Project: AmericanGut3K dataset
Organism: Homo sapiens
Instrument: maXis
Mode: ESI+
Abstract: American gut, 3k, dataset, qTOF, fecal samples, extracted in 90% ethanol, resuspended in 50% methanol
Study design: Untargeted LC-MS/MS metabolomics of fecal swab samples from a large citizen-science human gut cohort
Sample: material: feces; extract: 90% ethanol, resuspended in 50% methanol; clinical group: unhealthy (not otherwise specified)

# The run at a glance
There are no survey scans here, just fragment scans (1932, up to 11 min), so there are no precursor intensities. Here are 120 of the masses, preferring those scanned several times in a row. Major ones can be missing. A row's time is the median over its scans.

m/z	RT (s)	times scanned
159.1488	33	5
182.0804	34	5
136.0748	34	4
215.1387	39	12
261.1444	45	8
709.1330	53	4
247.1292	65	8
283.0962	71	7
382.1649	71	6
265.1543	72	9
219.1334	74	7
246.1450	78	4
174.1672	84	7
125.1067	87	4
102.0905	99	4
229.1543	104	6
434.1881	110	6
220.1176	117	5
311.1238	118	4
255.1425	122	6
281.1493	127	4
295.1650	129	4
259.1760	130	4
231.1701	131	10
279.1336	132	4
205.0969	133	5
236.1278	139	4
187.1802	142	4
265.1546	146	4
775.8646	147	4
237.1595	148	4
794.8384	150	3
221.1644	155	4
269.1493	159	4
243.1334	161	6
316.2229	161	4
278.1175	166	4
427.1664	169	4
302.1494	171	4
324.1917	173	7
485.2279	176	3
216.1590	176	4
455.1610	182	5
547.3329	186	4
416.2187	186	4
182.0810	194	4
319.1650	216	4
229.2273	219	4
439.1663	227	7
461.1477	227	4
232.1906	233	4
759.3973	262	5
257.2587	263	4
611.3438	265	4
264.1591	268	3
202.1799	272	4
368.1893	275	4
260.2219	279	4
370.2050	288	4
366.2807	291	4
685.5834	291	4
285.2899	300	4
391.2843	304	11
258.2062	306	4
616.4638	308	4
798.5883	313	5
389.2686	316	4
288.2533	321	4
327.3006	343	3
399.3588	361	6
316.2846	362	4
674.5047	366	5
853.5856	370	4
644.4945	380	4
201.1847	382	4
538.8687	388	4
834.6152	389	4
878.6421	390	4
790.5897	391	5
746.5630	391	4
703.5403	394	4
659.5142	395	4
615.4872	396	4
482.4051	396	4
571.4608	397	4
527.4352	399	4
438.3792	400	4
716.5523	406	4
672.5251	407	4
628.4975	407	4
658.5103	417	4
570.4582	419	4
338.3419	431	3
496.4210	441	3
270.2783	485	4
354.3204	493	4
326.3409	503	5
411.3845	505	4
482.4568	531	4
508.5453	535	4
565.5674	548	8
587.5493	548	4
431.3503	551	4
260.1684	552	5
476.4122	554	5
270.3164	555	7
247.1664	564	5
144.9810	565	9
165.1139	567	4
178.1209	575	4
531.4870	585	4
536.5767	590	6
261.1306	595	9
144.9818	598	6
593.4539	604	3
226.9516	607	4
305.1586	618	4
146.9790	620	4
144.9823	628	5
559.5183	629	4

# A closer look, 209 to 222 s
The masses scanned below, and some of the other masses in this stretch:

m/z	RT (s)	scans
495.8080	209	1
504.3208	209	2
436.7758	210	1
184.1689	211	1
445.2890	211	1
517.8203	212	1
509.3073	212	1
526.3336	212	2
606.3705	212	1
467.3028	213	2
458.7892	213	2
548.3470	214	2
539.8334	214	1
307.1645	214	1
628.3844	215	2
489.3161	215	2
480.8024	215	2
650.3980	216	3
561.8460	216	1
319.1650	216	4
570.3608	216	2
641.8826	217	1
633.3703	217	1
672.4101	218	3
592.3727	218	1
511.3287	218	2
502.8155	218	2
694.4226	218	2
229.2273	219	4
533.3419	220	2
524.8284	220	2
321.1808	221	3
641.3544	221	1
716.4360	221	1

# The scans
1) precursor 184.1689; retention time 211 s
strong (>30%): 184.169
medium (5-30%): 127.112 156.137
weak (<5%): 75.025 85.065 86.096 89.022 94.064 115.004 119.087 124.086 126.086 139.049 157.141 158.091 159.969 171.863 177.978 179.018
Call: Ion C11H22NO+, likely [M+H]+ of C11H21NO; structure open. (p = 0.83).
Possible structures for C11H21NO [M+H]+ (probability):
- N-cyclopropyloctanamide, CCCCCCCC(=O)NC1CC1 11%
- not listed 89%
Peak formulas, by exact mass:
- 85.065 C5H9O+
- 86.096 C5H12N+
- 94.064 C6H8N+
- 127.112 C8H15O+
- 156.137 C9H18NO+
- 184.169 C11H22NO+ precursor

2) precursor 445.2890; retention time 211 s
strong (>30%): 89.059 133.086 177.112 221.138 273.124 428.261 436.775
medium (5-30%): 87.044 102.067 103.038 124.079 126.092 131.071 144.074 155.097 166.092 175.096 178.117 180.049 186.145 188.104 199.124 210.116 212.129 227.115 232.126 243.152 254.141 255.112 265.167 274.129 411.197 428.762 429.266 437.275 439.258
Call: Losses from the precursor: NH3 to 428.261. Small ions: 133.086 C6H13O3+, 103.038 C4H7O3+, 89.059 C4H9O2+, 87.044 C4H7O2+. Commonly read as 133.086 (polyethylene glycol unit), 89.059 (polyethylene glycol unit), though other structures fit.

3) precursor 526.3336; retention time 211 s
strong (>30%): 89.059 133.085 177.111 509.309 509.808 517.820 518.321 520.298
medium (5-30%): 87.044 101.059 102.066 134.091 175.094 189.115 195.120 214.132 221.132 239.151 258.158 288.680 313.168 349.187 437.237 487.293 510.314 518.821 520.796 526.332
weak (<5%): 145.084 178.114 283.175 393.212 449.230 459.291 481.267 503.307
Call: Small ions: 89.059 C4H9O2+, 87.044 C4H7O2+. Commonly read as 89.059 (polyethylene glycol unit), though other structures fit. Tentative formulas, best first: C26H49NNaO8+ 0.09.

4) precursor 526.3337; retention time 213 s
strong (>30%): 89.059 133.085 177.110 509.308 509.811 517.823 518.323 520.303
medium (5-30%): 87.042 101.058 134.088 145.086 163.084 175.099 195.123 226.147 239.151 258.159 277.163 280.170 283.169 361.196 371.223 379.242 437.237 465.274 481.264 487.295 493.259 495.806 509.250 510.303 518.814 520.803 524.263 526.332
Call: Losses from the precursor: NH3 to 509.308. Small ions: 145.086 C7H13O3+, 89.059 C4H9O2+. Commonly read as 89.059 (polyethylene glycol unit), though other structures fit.

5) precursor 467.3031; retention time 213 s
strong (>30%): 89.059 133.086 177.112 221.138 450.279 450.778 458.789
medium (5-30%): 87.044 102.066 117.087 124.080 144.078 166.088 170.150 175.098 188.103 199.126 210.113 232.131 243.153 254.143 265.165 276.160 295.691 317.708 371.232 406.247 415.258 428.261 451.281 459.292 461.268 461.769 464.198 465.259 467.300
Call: Small ions: 89.059 C4H9O2+, 87.044 C4H7O2+. Commonly read as 89.059 (polyethylene glycol unit), though other structures fit.

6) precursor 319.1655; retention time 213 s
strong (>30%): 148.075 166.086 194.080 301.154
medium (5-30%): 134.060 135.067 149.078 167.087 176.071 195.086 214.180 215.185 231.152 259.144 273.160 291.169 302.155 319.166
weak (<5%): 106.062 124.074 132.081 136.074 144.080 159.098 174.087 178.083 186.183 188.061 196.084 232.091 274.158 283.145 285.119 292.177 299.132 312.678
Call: Ion C17H23N2O4+, likely [M+H]+ of C17H22N2O4; structure open. (p = 0.95).
Peak formulas, by exact mass:
- 134.060 C8H8NO+
- 148.075 C9H10NO+
- 166.086 C9H12NO2+
- 176.071 C10H10NO2+
- 194.080 C10H12NO3+
- 259.144 C15H19N2O2+
- 273.160 C16H21N2O2+
- 283.145 C17H19N2O2+
- 291.169 C16H23N2O3+
- 301.154 C17H21N2O3+
- 319.166 C17H23N2O4+ precursor

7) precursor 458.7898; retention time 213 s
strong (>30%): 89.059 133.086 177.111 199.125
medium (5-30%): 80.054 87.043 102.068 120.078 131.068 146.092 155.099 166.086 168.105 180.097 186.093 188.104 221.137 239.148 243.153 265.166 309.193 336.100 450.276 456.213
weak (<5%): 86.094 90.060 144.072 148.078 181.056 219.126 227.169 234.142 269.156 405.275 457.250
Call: Small ions: 133.086 C6H13O3+, 89.059 C4H9O2+, 87.043 C4H7O2+. Commonly read as 133.086 (polyethylene glycol unit), 89.059 (polyethylene glycol unit), though other structures fit.

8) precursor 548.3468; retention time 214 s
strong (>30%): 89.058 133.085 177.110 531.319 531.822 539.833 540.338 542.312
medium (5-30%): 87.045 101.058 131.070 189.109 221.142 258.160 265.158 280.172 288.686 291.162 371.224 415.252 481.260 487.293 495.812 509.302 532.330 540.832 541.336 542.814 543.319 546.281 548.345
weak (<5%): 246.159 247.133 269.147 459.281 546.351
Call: Losses from the precursor: NH3 to 531.319. Small ions: 131.070 C6H11O3+.

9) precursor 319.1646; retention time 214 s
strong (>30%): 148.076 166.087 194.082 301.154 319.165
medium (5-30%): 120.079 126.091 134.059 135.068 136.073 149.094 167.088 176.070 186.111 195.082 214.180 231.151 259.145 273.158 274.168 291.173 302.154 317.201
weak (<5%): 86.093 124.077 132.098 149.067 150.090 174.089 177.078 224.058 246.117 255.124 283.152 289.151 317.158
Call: Ion C17H23N2O4+, likely [M+H]+ of C17H22N2O4; structure open. (p = 0.93).
Peak formulas, by exact mass:
- 126.091 C7H12NO+
- 134.059 C8H8NO+
- 148.076 C9H10NO+
- 166.087 C9H12NO2+
- 176.070 C10H10NO2+
- 186.111 C9H16NO3+
- 194.082 C10H12NO3+
- 259.145 C15H19N2O2+
- 273.158 C16H21N2O2+
- 301.154 C17H21N2O3+

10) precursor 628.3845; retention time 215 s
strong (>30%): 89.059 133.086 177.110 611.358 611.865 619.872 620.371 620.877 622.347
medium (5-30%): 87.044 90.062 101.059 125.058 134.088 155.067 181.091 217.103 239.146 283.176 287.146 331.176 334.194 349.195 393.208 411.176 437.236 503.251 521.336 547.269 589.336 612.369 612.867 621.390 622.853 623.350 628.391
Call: Ion formula probably C36H54NO8+. This ion alone may not settle the call. Much of the strong signal is not assigned to this ion.

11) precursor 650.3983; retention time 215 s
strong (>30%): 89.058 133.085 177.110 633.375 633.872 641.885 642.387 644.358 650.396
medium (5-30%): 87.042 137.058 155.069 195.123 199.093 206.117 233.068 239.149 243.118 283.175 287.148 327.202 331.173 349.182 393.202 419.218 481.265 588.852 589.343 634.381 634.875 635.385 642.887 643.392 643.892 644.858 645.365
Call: Ion formula probably C28H60NO15+. This scan alone may not settle the call. Much of the strong signal is not assigned to this ion.

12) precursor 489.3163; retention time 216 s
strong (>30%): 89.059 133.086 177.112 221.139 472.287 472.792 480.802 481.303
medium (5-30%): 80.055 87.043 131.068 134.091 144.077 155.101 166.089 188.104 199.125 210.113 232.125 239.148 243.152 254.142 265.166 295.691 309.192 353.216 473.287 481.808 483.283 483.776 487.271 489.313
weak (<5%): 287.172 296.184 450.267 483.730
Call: Losses from the precursor: NH3 to 472.287. Small ions: 89.059 C4H9O2+. Commonly read as 89.059 (polyethylene glycol unit), though other structures fit.

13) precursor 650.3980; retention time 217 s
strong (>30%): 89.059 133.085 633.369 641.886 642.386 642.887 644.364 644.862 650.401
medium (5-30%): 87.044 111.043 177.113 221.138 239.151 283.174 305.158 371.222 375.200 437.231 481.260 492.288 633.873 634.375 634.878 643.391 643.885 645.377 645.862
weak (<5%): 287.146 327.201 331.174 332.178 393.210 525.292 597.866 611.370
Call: The ion is C28H60NO15+. This scan alone may not settle the call. Much of the strong signal is not assigned to this ion.

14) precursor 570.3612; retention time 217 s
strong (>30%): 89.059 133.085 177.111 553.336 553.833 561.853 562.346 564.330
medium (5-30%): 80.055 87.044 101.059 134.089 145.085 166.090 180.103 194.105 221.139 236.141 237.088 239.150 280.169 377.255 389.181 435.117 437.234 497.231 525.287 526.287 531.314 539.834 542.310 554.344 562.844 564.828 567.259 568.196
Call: Losses from the precursor: NH3 to 553.336. Small ions: 89.059 C4H9O2+, 87.044 C4H7O2+. Commonly read as 89.059 (polyethylene glycol unit), though other structures fit. Tentative formulas, best first: C30H52NO9+ 0.36.

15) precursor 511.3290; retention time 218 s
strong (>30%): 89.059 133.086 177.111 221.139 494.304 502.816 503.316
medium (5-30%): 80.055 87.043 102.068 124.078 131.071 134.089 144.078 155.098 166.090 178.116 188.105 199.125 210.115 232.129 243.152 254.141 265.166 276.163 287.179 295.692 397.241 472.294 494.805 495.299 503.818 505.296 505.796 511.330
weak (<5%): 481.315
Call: Ion formula probably C28H47O8+. This scan alone may not settle the call.

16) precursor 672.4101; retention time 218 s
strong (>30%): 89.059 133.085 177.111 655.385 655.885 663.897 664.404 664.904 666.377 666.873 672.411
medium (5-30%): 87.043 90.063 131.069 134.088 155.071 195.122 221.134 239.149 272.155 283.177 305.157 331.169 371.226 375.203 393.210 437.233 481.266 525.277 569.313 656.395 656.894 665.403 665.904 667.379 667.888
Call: Losses from the precursor: NH3 to 655.385. Small ions: 89.059 C4H9O2+, 87.043 C4H7O2+. Commonly read as 89.059 (polyethylene glycol unit), though other structures fit.

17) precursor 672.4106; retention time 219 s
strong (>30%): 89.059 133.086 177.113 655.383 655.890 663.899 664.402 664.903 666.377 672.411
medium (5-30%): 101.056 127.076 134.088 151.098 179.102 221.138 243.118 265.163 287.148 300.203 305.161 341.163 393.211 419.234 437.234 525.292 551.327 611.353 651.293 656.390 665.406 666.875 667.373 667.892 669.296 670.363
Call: Losses from the precursor: NH3 to 655.383. Small ions: 133.086 C6H13O3+, 89.059 C4H9O2+. Commonly read as 133.086 (polyethylene glycol unit), 89.059 (polyethylene glycol unit), though other structures fit.

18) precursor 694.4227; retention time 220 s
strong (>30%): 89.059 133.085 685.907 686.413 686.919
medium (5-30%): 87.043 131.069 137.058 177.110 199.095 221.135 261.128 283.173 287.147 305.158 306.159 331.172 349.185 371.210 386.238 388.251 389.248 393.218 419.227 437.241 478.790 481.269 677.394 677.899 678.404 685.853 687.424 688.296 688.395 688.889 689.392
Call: Ion formula probably C30H64NO16+. This scan alone may not settle the call.

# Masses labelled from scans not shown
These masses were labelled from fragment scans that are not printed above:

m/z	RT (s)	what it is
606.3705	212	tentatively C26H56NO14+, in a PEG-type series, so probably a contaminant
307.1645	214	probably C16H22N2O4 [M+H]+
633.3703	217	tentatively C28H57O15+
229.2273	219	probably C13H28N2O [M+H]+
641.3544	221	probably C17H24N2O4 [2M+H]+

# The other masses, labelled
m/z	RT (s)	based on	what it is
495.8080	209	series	probably an ethoxylated polymer, one of a series 44.026 Da apart in neutral mass
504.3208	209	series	probably an ethoxylated polymer, one of a series 44.026 Da apart in neutral mass
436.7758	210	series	probably an ethoxylated polymer, one of a series 44.026 Da apart in neutral mass
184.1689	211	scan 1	probably C11H21NO [M+H]+
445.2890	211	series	probably an ethoxylated polymer, one of a series 44.026 Da apart in neutral mass
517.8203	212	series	probably an ethoxylated polymer, one of a series 44.026 Da apart in neutral mass
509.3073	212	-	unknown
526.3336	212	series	probably an ethoxylated polymer, one of a series 44.026 Da apart in neutral mass
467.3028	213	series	probably an ethoxylated polymer, one of a series 44.026 Da apart in neutral mass
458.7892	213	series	probably an ethoxylated polymer, one of a series 44.026 Da apart in neutral mass
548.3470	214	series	probably an ethoxylated polymer, one of a series 44.026 Da apart in neutral mass
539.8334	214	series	probably an ethoxylated polymer, one of a series 44.026 Da apart in neutral mass
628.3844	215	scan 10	tentatively C36H54NO8+ (the spectrum may be mixed), in a PEG-type series, so probably a contaminant
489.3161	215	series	probably an ethoxylated polymer, one of a series 44.026 Da apart in neutral mass
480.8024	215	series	probably an ethoxylated polymer, one of a series 44.026 Da apart in neutral mass
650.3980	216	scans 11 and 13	tentatively C28H60NO15+ (the spectrum may be mixed), in a PEG-type series, so probably a contaminant
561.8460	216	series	probably an ethoxylated polymer, one of a series 44.026 Da apart in neutral mass
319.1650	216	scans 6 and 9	probably C17H22N2O4 [M+H]+
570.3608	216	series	probably an ethoxylated polymer, one of a series 44.026 Da apart in neutral mass
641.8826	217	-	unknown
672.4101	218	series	probably an ethoxylated polymer, one of a series 44.026 Da apart in neutral mass
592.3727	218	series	probably an ethoxylated polymer, one of a series 44.026 Da apart in neutral mass
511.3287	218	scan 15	tentatively C28H47O8+, in a PEG-type series, so probably a contaminant
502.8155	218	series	probably an ethoxylated polymer, one of a series 44.026 Da apart in neutral mass
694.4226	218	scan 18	tentatively C30H64NO16+, in a PEG-type series, so probably a contaminant
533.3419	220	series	probably an ethoxylated polymer, one of a series 44.026 Da apart in neutral mass
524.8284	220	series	probably an ethoxylated polymer, one of a series 44.026 Da apart in neutral mass
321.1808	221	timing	probably [M+H]+ of the molecule that gives 641.3544 (C17H24N2O4)
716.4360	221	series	probably an ethoxylated polymer, one of a series 44.026 Da apart in neutral mass

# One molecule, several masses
- At 221 s, 2 masses probably come from one molecule, C17H24N2O4: 641.3544 [2M+H]+ and 321.1808 [M+H]+.